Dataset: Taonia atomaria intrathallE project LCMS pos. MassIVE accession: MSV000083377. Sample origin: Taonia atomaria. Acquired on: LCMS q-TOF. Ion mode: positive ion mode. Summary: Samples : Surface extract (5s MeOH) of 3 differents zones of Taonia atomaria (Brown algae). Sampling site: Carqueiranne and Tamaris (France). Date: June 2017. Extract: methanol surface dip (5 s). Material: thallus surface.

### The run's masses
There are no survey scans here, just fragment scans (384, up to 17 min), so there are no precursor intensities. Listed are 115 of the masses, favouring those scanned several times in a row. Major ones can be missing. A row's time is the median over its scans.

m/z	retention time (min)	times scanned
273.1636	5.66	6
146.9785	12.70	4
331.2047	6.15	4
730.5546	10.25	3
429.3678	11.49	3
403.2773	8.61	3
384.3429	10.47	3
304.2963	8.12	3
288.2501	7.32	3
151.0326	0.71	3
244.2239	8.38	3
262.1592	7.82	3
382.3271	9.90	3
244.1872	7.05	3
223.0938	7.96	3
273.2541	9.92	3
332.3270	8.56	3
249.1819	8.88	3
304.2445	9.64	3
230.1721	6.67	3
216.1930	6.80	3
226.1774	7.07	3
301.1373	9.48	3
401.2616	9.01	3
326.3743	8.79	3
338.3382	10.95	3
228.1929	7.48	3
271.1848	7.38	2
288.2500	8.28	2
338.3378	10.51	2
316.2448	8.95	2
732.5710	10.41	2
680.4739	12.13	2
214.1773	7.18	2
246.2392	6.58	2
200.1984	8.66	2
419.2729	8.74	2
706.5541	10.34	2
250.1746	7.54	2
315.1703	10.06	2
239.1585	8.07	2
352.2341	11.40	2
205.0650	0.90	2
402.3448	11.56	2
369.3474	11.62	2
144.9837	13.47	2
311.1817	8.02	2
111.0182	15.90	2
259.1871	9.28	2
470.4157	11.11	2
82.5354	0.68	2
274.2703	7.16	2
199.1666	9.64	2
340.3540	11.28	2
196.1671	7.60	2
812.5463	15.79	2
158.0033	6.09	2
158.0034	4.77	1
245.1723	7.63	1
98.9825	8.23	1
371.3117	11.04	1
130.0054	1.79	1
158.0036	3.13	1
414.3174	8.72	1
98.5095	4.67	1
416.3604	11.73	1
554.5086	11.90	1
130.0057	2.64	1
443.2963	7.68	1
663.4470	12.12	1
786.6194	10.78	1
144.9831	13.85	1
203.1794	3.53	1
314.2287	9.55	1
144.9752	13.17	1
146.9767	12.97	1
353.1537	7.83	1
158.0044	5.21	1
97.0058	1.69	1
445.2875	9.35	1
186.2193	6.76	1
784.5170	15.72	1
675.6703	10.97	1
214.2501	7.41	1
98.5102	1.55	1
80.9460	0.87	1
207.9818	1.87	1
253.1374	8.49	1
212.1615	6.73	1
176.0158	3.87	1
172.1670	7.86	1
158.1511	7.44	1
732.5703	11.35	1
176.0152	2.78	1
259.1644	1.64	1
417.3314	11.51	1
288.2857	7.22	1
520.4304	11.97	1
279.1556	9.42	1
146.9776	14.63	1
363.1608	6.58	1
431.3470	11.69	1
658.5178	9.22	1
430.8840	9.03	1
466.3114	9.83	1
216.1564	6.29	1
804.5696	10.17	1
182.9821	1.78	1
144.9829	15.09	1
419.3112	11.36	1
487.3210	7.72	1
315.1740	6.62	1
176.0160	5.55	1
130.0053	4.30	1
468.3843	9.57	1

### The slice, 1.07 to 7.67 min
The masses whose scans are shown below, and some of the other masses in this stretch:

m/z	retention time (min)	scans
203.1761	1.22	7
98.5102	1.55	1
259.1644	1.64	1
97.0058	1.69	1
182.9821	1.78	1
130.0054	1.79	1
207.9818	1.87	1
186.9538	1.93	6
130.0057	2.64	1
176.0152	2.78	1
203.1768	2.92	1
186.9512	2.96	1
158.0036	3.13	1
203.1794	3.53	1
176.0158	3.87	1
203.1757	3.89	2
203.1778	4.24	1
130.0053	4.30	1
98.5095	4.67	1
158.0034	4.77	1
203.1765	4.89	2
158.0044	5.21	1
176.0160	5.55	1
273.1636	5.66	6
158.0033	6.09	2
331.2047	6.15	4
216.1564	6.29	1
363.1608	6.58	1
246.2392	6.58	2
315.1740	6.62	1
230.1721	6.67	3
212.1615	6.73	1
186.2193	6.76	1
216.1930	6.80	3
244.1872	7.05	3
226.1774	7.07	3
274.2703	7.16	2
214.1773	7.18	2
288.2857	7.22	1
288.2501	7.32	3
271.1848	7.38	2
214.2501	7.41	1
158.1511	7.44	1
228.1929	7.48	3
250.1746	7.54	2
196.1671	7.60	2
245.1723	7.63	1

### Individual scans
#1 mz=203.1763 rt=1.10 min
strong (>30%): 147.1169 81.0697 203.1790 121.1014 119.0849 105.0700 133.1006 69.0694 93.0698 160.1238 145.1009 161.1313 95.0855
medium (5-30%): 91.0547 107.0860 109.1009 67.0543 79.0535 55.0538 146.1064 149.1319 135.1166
Ion formula C15H23+; adduct and structure open.
Assigned peaks:
203.1790: precursor
160.1238: C12H16+•
149.1319: C11H17+ loss of C4H6
147.1169: C11H15+ loss of C4H8
145.1009: C11H13+ loss of C4H10
135.1166: C10H15+ loss of C5H8
133.1006: C10H13+ loss of C5H10
121.1014: C9H13+ loss of C6H10
119.0849: C9H11+ loss of C6H12
109.1009: C8H13+ loss of C7H10
107.0860: C8H11+ loss of C7H12
105.0700: C8H9+ loss of C7H14
95.0855: C7H11+ loss of C8H12
93.0698: C7H9+ loss of C8H14
91.0547: C7H7+ loss of C8H16
81.0697: C6H9+ loss of C9H14
79.0535: C6H7+ loss of C9H16
69.0694: C5H9+ loss of C10H14
67.0543: C5H7+ loss of C10H16
55.0538: C4H7+ loss of C11H16

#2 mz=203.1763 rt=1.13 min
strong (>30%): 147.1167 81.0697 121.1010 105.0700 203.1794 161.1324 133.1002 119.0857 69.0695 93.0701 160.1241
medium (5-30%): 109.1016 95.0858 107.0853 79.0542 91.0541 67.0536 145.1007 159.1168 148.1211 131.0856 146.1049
Ion formula C15H23+; adduct and structure open.
Assigned peaks:
203.1794: precursor
161.1324: C12H17+ loss of C3H6
160.1241: C12H16+•
159.1168: C12H15+ loss of C3H8
147.1167: C11H15+ loss of C4H8
145.1007: C11H13+ loss of C4H10
133.1002: C10H13+ loss of C5H10
131.0856: C10H11+ loss of C5H12
121.1010: C9H13+ loss of C6H10
119.0857: C9H11+ loss of C6H12
109.1016: C8H13+ loss of C7H10
107.0853: C8H11+ loss of C7H12
105.0700: C8H9+ loss of C7H14
95.0858: C7H11+ loss of C8H12
93.0701: C7H9+ loss of C8H14
91.0541: C7H7+ loss of C8H16
81.0697: C6H9+ loss of C9H14
79.0542: C6H7+ loss of C9H16
69.0695: C5H9+ loss of C10H14
67.0536: C5H7+ loss of C10H16

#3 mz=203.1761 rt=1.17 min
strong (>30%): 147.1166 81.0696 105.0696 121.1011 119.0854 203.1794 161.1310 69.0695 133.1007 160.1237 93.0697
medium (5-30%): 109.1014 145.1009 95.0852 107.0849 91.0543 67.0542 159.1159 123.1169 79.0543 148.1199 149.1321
Ion formula C15H23+; adduct and structure open.
Assigned peaks:
203.1794: precursor
160.1237: C12H16+•
159.1159: C12H15+ loss of C3H8
149.1321: C11H17+ loss of C4H6
147.1166: C11H15+ loss of C4H8
145.1009: C11H13+ loss of C4H10
133.1007: C10H13+ loss of C5H10
123.1169: C9H15+ loss of C6H8
121.1011: C9H13+ loss of C6H10
119.0854: C9H11+ loss of C6H12
109.1014: C8H13+ loss of C7H10
107.0849: C8H11+ loss of C7H12
105.0696: C8H9+ loss of C7H14
95.0852: C7H11+ loss of C8H12
93.0697: C7H9+ loss of C8H14
91.0543: C7H7+ loss of C8H16
81.0696: C6H9+ loss of C9H14
79.0543: C6H7+ loss of C9H16
69.0695: C5H9+ loss of C10H14
67.0542: C5H7+ loss of C10H16

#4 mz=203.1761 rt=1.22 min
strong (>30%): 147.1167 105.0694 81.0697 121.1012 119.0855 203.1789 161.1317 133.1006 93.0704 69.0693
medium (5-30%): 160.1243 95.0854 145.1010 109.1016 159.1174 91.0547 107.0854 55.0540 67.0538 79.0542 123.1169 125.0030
Ion formula C15H23+; adduct and structure open.
Assigned peaks:
203.1789: precursor
161.1317: C12H17+ loss of C3H6
160.1243: C12H16+•
159.1174: C12H15+ loss of C3H8
147.1167: C11H15+ loss of C4H8
145.1010: C11H13+ loss of C4H10
133.1006: C10H13+ loss of C5H10
123.1169: C9H15+ loss of C6H8
121.1012: C9H13+ loss of C6H10
119.0855: C9H11+ loss of C6H12
109.1016: C8H13+ loss of C7H10
107.0854: C8H11+ loss of C7H12
105.0694: C8H9+ loss of C7H14
95.0854: C7H11+ loss of C8H12
93.0704: C7H9+ loss of C8H14
91.0547: C7H7+ loss of C8H16
81.0697: C6H9+ loss of C9H14
79.0542: C6H7+ loss of C9H16
69.0693: C5H9+ loss of C10H14
67.0538: C5H7+ loss of C10H16
55.0540: C4H7+ loss of C11H16

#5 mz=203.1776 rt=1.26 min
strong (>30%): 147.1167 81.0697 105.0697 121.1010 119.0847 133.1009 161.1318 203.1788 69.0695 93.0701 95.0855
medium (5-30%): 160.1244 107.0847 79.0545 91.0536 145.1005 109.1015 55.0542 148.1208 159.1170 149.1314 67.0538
Ion formula C15H23+; adduct and structure open.
Assigned peaks:
203.1788: precursor
161.1318: C12H17+ loss of C3H6
160.1244: C12H16+•
159.1170: C12H15+ loss of C3H8
147.1167: C11H15+ loss of C4H8
145.1005: C11H13+ loss of C4H10
133.1009: C10H13+ loss of C5H10
121.1010: C9H13+ loss of C6H10
119.0847: C9H11+ loss of C6H12
109.1015: C8H13+ loss of C7H10
107.0847: C8H11+ loss of C7H12
105.0697: C8H9+ loss of C7H14
95.0855: C7H11+ loss of C8H12
93.0701: C7H9+ loss of C8H14
91.0536: C7H7+ loss of C8H16
81.0697: C6H9+ loss of C9H14
79.0545: C6H7+ loss of C9H16
69.0695: C5H9+ loss of C10H14
67.0538: C5H7+ loss of C10H16
55.0542: C4H7+ loss of C11H16

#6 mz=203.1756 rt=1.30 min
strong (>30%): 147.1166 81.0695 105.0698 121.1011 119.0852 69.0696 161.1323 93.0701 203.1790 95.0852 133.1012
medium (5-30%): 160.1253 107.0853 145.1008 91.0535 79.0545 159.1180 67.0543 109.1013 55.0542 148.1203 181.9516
Ion formula C15H23+; adduct and structure open.
Assigned peaks:
203.1790: precursor
161.1323: C12H17+ loss of C3H6
160.1253: C12H16+•
147.1166: C11H15+ loss of C4H8
145.1008: C11H13+ loss of C4H10
133.1012: C10H13+ loss of C5H10
121.1011: C9H13+ loss of C6H10
119.0852: C9H11+ loss of C6H12
109.1013: C8H13+ loss of C7H10
107.0853: C8H11+ loss of C7H12
105.0698: C8H9+ loss of C7H14
95.0852: C7H11+ loss of C8H12
93.0701: C7H9+ loss of C8H14
91.0535: C7H7+ loss of C8H16
81.0695: C6H9+ loss of C9H14
79.0545: C6H7+ loss of C9H16
69.0696: C5H9+ loss of C10H14
67.0543: C5H7+ loss of C10H16
55.0542: C4H7+ loss of C11H16

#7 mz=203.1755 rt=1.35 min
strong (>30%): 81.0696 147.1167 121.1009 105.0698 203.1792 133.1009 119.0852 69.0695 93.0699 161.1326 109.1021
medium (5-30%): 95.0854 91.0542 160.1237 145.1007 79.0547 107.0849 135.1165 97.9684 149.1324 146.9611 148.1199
Ion formula C15H23+; adduct and structure open.
Assigned peaks:
203.1792: precursor
161.1326: C12H17+ loss of C3H6
160.1237: C12H16+•
149.1324: C11H17+ loss of C4H6
147.1167: C11H15+ loss of C4H8
145.1007: C11H13+ loss of C4H10
135.1165: C10H15+ loss of C5H8
133.1009: C10H13+ loss of C5H10
121.1009: C9H13+ loss of C6H10
119.0852: C9H11+ loss of C6H12
109.1021: C8H13+ loss of C7H10
107.0849: C8H11+ loss of C7H12
105.0698: C8H9+ loss of C7H14
95.0854: C7H11+ loss of C8H12
93.0699: C7H9+ loss of C8H14
91.0542: C7H7+ loss of C8H16
81.0696: C6H9+ loss of C9H14
79.0547: C6H7+ loss of C9H16
69.0695: C5H9+ loss of C10H14

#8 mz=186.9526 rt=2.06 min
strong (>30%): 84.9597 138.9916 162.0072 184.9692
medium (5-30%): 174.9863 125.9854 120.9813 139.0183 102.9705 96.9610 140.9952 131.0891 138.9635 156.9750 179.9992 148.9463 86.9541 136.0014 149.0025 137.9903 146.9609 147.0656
Probably not a sample metabolite as such: calcium adduct ion, CaC8H3OS+. This scan alone may not settle the call.

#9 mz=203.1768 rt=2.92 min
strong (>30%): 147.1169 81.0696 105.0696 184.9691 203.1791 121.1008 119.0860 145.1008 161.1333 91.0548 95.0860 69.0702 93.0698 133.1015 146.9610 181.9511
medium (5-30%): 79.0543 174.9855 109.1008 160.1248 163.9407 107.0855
Ion formula C15H23+; adduct and structure open.
Assigned peaks:
203.1791: precursor
161.1333: C12H17+ loss of C3H6
160.1248: C12H16+•
147.1169: C11H15+ loss of C4H8
145.1008: C11H13+ loss of C4H10
133.1015: C10H13+ loss of C5H10
121.1008: C9H13+ loss of C6H10
119.0860: C9H11+ loss of C6H12
109.1008: C8H13+ loss of C7H10
107.0855: C8H11+ loss of C7H12
105.0696: C8H9+ loss of C7H14
95.0860: C7H11+ loss of C8H12
93.0698: C7H9+ loss of C8H14
91.0548: C7H7+ loss of C8H16
81.0696: C6H9+ loss of C9H14
79.0543: C6H7+ loss of C9H16
69.0702: C5H9+ loss of C10H14

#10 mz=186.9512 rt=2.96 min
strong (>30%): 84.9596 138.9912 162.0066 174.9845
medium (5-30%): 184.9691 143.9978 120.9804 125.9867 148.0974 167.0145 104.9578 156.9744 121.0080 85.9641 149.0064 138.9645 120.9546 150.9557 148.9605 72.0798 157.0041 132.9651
Probably not a sample metabolite as such: calcium adduct ion, CaC8H3OS+. This scan alone may not settle the call.

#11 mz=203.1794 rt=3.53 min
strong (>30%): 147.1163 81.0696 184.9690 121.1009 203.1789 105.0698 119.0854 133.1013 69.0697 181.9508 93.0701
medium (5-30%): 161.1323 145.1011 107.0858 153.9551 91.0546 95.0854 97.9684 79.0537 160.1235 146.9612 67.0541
Ion formula C15H23+; adduct and structure open.
Assigned peaks:
203.1789: precursor
161.1323: C12H17+ loss of C3H6
147.1163: C11H15+ loss of C4H8
145.1011: C11H13+ loss of C4H10
133.1013: C10H13+ loss of C5H10
121.1009: C9H13+ loss of C6H10
119.0854: C9H11+ loss of C6H12
107.0858: C8H11+ loss of C7H12
105.0698: C8H9+ loss of C7H14
95.0854: C7H11+ loss of C8H12
93.0701: C7H9+ loss of C8H14
91.0546: C7H7+ loss of C8H16
81.0696: C6H9+ loss of C9H14
79.0537: C6H7+ loss of C9H16
69.0697: C5H9+ loss of C10H14
67.0541: C5H7+ loss of C10H16

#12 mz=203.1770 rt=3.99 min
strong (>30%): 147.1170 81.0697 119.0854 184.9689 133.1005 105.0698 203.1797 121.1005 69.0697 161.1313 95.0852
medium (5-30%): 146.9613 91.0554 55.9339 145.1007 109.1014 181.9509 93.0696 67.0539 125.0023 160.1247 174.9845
Ion formula C15H23+; adduct and structure open.
Assigned peaks:
203.1797: precursor
160.1247: C12H16+•
147.1170: C11H15+ loss of C4H8
145.1007: C11H13+ loss of C4H10
133.1005: C10H13+ loss of C5H10
121.1005: C9H13+ loss of C6H10
119.0854: C9H11+ loss of C6H12
109.1014: C8H13+ loss of C7H10
105.0698: C8H9+ loss of C7H14
95.0852: C7H11+ loss of C8H12
93.0696: C7H9+ loss of C8H14
81.0697: C6H9+ loss of C9H14
69.0697: C5H9+ loss of C10H14
67.0539: C5H7+ loss of C10H16

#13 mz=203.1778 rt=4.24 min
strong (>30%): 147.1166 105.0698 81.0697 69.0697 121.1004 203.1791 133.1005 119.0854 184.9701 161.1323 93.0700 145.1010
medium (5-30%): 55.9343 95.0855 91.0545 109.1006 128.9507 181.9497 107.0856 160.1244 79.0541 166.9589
Ion formula C15H23+; adduct and structure open.
Assigned peaks:
203.1791: precursor
161.1323: C12H17+ loss of C3H6
160.1244: C12H16+•
147.1166: C11H15+ loss of C4H8
145.1010: C11H13+ loss of C4H10
133.1005: C10H13+ loss of C5H10
121.1004: C9H13+ loss of C6H10
119.0854: C9H11+ loss of C6H12
109.1006: C8H13+ loss of C7H10
107.0856: C8H11+ loss of C7H12
105.0698: C8H9+ loss of C7H14
95.0855: C7H11+ loss of C8H12
93.0700: C7H9+ loss of C8H14
91.0545: C7H7+ loss of C8H16
81.0697: C6H9+ loss of C9H14
79.0541: C6H7+ loss of C9H16
69.0697: C5H9+ loss of C10H14

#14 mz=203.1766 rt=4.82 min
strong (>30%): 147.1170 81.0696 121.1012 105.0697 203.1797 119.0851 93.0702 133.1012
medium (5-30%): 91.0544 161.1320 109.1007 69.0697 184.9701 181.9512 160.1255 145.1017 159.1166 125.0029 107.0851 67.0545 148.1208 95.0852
Ion formula C15H23+; adduct and structure open.
Assigned peaks:
203.1797: precursor
161.1320: C12H17+ loss of C3H6
160.1255: C12H16+•
159.1166: C12H15+ loss of C3H8
147.1170: C11H15+ loss of C4H8
145.1017: C11H13+ loss of C4H10
133.1012: C10H13+ loss of C5H10
121.1012: C9H13+ loss of C6H10
119.0851: C9H11+ loss of C6H12
109.1007: C8H13+ loss of C7H10
107.0851: C8H11+ loss of C7H12
105.0697: C8H9+ loss of C7H14
95.0852: C7H11+ loss of C8H12
93.0702: C7H9+ loss of C8H14
91.0544: C7H7+ loss of C8H16
81.0696: C6H9+ loss of C9H14
69.0697: C5H9+ loss of C10H14
67.0545: C5H7+ loss of C10H16

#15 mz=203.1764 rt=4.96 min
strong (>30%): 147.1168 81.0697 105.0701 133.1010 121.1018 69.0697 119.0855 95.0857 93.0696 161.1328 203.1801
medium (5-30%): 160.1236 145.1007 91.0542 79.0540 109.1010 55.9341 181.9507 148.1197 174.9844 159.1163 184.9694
Ion formula C15H23+; adduct and structure open.
Assigned peaks:
203.1801: precursor
161.1328: C12H17+ loss of C3H6
159.1163: C12H15+ loss of C3H8
147.1168: C11H15+ loss of C4H8
145.1007: C11H13+ loss of C4H10
133.1010: C10H13+ loss of C5H10
121.1018: C9H13+ loss of C6H10
119.0855: C9H11+ loss of C6H12
109.1010: C8H13+ loss of C7H10
105.0701: C8H9+ loss of C7H14
95.0857: C7H11+ loss of C8H12
93.0696: C7H9+ loss of C8H14
91.0542: C7H7+ loss of C8H16
81.0697: C6H9+ loss of C9H14
79.0540: C6H7+ loss of C9H16
69.0697: C5H9+ loss of C10H14

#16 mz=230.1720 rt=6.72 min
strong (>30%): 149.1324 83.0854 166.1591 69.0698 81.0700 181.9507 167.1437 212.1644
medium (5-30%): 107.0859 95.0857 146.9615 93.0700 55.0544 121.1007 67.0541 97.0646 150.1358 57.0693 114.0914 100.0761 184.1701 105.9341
Tentative composition C12H24NO3+.
Assigned peaks:
212.1644: C12H22NO2+ loss of H2O
184.1701: C11H22NO+ loss of CH2O2
167.1437: C11H19O+ loss of CH5NO2
166.1591: C11H20N+ loss of CH2O2 + H2O
149.1324: C11H17+
121.1007: C9H13+
114.0914: C6H12NO+ loss of C6H12O2
107.0859: C8H11+
100.0761: C5H10NO+ loss of C7H14O2
97.0646: C6H9O+ loss of C6H15NO2
95.0857: C7H11+ loss of C5H13NO3
93.0700: C7H9+
83.0854: C6H11+ loss of C6H13NO3
81.0700: C6H9+ loss of C6H15NO3
69.0698: C5H9+ loss of C7H15NO3
67.0541: C5H7+ loss of C7H17NO3
57.0693: C4H9+ loss of C8H15NO3
55.0544: C4H7+ loss of C8H17NO3

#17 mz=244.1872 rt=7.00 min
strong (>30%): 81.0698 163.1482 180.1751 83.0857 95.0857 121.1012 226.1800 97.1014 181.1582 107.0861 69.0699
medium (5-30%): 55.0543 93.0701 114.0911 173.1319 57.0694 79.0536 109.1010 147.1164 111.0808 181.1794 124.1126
C13H26NO3+; most likely C13H25NO3 as [M+H]+. No structure assigned. Class: Fatty Acyls.
Ranked candidates for C13H25NO3 [M+H]+:
0.19 13-amino-13-oxotridecanoic acid, NC(=O)CCCCCCCCCCCC(=O)O (in silico)
0.81 something else
Assigned peaks:
226.1800: C13H24NO2+ loss of H2O
181.1582: C12H21O+ loss of CH5NO2
180.1751: C12H22N+ loss of CH2O2 + H2O
173.1319: C13H17+
163.1482: C12H19+
147.1164: C11H15+
124.1126: C8H14N+ loss of C5H12O3
121.1012: C9H13+
114.0911: C6H12NO+ loss of C7H14O2
111.0808: C7H11O+ loss of C6H15NO2
109.1010: C8H13+ loss of C5H13NO3
107.0861: C8H11+
97.1014: C7H13+ loss of C6H13NO3
95.0857: C7H11+ loss of C6H15NO3
93.0701: C7H9+
83.0857: C6H11+ loss of C7H15NO3
81.0698: C6H9+ loss of C7H17NO3
79.0536: C6H7+
69.0699: C5H9+ loss of C8H17NO3
57.0694: C4H9+ loss of C9H17NO3
55.0543: C4H7+ loss of C9H19NO3

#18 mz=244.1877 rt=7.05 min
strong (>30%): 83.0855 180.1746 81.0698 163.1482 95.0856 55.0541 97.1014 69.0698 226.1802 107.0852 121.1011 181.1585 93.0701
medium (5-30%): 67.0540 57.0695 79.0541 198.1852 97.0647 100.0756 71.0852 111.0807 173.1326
C13H26NO3+; most likely C13H25NO3 as [M+H]+. No structure assigned. Class: Fatty Acyls.
Ranked candidates for C13H25NO3 [M+H]+:
0.19 13-amino-13-oxotridecanoic acid, NC(=O)CCCCCCCCCCCC(=O)O (in silico)
0.81 something else
Assigned peaks:
226.1802: C13H24NO2+ loss of H2O
198.1852: C12H24NO+ loss of CH2O2
181.1585: C12H21O+ loss of CH5NO2
180.1746: C12H22N+ loss of CH2O2 + H2O
173.1326: C13H17+
163.1482: C12H19+
121.1011: C9H13+
111.0807: C7H11O+ loss of C6H15NO2
107.0852: C8H11+
100.0756: C5H10NO+ loss of C8H16O2
97.1014: C7H13+ loss of C6H13NO3
97.0647: C6H9O+ loss of C7H17NO2
95.0856: C7H11+ loss of C6H15NO3
93.0701: C7H9+
83.0855: C6H11+ loss of C7H15NO3
81.0698: C6H9+ loss of C7H17NO3
79.0541: C6H7+
71.0852: C5H11+ loss of C8H15NO3
69.0698: C5H9+ loss of C8H17NO3
67.0540: C5H7+ loss of C8H19NO3
57.0695: C4H9+ loss of C9H17NO3
55.0541: C4H7+ loss of C9H19NO3

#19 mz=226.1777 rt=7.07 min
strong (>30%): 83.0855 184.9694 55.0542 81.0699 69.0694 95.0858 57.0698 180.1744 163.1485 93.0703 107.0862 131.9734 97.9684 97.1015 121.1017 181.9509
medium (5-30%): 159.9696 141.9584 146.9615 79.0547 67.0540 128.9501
Appears at about the same time as scan 17, and together they fit one molecule, C13H25NO3, as [M+H]+ there and [M+H-H2O]+ here. The ion is then C13H24NO2+.
Assigned peaks:
180.1744: C12H22N+ loss of CH2O2
163.1485: C12H19+ loss of CH5NO2
121.1017: C9H13+ loss of C4H11NO2
107.0862: C8H11+ loss of C5H13NO2
97.1015: C7H13+ loss of C6H11NO2
95.0858: C7H11+ loss of C6H13NO2
93.0703: C7H9+ loss of C6H15NO2
83.0855: C6H11+ loss of C7H13NO2
81.0699: C6H9+ loss of C7H15NO2
79.0547: C6H7+ loss of C7H17NO2
69.0694: C5H9+ loss of C8H15NO2
67.0540: C5H7+ loss of C8H17NO2
57.0698: C4H9+ loss of C9H15NO2
55.0542: C4H7+ loss of C9H17NO2

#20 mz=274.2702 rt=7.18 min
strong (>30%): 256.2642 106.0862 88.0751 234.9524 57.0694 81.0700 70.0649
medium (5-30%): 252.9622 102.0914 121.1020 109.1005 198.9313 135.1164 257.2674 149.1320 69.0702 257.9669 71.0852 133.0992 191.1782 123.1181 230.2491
Tentatively Lauryldiethanolamine, CCCCCCCCCCCCN(CCO)CCO or a related isomer (C16H35NO2, [M+H]+). This scan alone may not settle the call.
Assigned peaks:
256.2642: C16H34NO+ loss of H2O
149.1320: C11H17+
135.1164: C10H15+
121.1020: C9H13+
109.1005: C8H13+
106.0862: C4H12NO2+ loss of C12H24
102.0914: C5H12NO+ loss of C11H24O
88.0751: C4H10NO+ loss of C12H26O
81.0700: C6H9+
71.0852: C5H11+
70.0649: C4H8N+
69.0702: C5H9+
57.0694: C4H9+

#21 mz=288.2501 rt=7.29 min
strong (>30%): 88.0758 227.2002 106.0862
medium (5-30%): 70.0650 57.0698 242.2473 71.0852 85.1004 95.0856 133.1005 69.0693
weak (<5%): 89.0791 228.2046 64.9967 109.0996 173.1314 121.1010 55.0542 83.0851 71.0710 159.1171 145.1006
Tentatively Lauryl diethanolamide, CCCCCCCCCCCC(=O)N(CCO)CCO or a related isomer (C16H33NO3, [M+H]+).
Ranked candidates for C16H33NO3 [M+H]+:
0.23 Lauryl diethanolamide, CCCCCCCCCCCC(=O)N(CCO)CCO
0.77 something else
Assigned peaks:
242.2473: C15H32NO+ loss of CH2O2
227.2002: C14H27O2+ loss of C2H7NO
133.1005: C10H13+
121.1010: C9H13+
106.0862: C4H12NO2+ loss of C12H22O
95.0856: C7H11+
88.0758: C4H10NO+
85.1004: C6H13+
71.0852: C5H11+
70.0650: C4H8N+
69.0693: C5H9+
57.0698: C4H9+

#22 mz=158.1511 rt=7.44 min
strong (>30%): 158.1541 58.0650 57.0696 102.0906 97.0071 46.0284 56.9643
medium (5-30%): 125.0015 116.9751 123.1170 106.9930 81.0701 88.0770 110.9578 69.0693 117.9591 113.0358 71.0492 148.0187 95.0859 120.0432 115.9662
Tentative composition C9H20NO+. This scan alone may not settle the call.
Assigned peaks:
158.1541: precursor
123.1170: C9H15+ loss of H2O + NH3
102.0906: C5H12NO+ loss of C4H8
95.0859: C7H11+
81.0701: C6H9+
71.0492: C4H7O+ loss of C5H13N
69.0693: C5H9+ loss of C4H11NO
58.0650: C3H8N+ loss of C6H12O
57.0696: C4H9+ loss of C5H11NO
46.0284: CH4NO+ loss of C8H16

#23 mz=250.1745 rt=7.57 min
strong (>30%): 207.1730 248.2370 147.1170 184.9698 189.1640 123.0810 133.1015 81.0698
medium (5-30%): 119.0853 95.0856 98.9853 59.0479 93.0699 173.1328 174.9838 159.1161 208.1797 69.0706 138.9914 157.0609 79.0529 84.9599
Ion formula C13H25NNaO2+; adduct and structure open. This ion alone may not settle the call.

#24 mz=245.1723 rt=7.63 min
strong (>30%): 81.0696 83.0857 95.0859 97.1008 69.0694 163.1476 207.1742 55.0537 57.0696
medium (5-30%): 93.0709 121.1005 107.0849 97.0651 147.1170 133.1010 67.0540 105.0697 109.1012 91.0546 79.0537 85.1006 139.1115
Tentative composition C13H25O4+.
Ranked candidates for C13H24O4 [M+H]+:
0.38 Brassylic acid, O=C(O)CCCCCCCCCCCC(=O)O
0.62 something else
Assigned peaks:
163.1476: C12H19+
147.1170: C11H15+
139.1115: C9H15O+ loss of C4H10O3
133.1010: C10H13+
121.1005: C9H13+
109.1012: C8H13+ loss of C5H12O4
107.0849: C8H11+
105.0697: C8H9+
97.1008: C7H13+ loss of C6H12O4
97.0651: C6H9O+ loss of C7H16O3
95.0859: C7H11+ loss of C6H14O4
91.0546: C7H7+
85.1006: C6H13+ loss of C7H12O4
83.0857: C6H11+ loss of C7H14O4
81.0696: C6H9+ loss of C7H16O4
79.0537: C6H7+
69.0694: C5H9+ loss of C8H16O4
67.0540: C5H7+ loss of C8H18O4
57.0696: C4H9+ loss of C9H16O4
55.0537: C4H7+ loss of C9H18O4

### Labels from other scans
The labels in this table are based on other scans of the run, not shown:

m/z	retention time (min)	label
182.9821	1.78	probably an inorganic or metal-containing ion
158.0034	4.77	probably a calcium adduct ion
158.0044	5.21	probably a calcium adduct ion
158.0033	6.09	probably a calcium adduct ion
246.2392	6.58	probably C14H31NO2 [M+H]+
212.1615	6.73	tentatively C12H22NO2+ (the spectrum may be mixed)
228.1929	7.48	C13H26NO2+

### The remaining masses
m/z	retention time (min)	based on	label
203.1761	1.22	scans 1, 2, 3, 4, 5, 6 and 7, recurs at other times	C15H23+ (perhaps background, or a peak's tail)
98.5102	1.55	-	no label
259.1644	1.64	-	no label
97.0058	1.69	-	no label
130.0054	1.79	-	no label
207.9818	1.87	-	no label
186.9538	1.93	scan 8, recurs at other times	probably a calcium adduct ion (perhaps background, or a peak's tail)
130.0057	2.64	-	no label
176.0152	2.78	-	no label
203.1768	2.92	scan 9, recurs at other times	C15H23+ (perhaps background, or a peak's tail)
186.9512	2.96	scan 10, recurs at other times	probably a calcium adduct ion (perhaps background, or a peak's tail)
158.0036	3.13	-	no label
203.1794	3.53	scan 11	C15H23+
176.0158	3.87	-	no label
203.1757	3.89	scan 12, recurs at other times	C15H23+ (perhaps background, or a peak's tail)
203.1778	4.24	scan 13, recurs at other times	C15H23+ (perhaps background, or a peak's tail)
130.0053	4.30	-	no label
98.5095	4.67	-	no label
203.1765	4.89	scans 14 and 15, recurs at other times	C15H23+ (perhaps background, or a peak's tail)
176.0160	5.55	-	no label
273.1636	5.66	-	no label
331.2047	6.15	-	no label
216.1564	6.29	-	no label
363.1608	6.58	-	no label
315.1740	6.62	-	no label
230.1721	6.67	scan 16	tentatively C12H24NO3+
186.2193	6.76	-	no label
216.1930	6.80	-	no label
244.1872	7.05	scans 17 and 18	probably C13H25NO3 [M+H]+
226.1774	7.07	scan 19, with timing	probably [M+H-H2O]+ of the molecule that gives 244.1872 (C13H25NO3)
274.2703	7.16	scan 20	tentatively Lauryldiethanolamine or an isomer, C16H35NO2 [M+H]+, usually a lab contaminant
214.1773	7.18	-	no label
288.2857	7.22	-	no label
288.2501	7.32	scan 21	tentatively Lauryl diethanolamide or an isomer, C16H33NO3 [M+H]+, usually a lab contaminant
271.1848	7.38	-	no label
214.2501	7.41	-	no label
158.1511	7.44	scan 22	tentatively C9H20NO+
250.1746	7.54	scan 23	probably C13H25NNaO2+
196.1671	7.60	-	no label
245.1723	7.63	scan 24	tentatively C13H25O4+

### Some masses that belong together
- At 7.05 min, 2 masses probably come from one molecule, C13H25NO3: 244.1872 [M+H]+ and 226.1774 [M+H-H2O]+.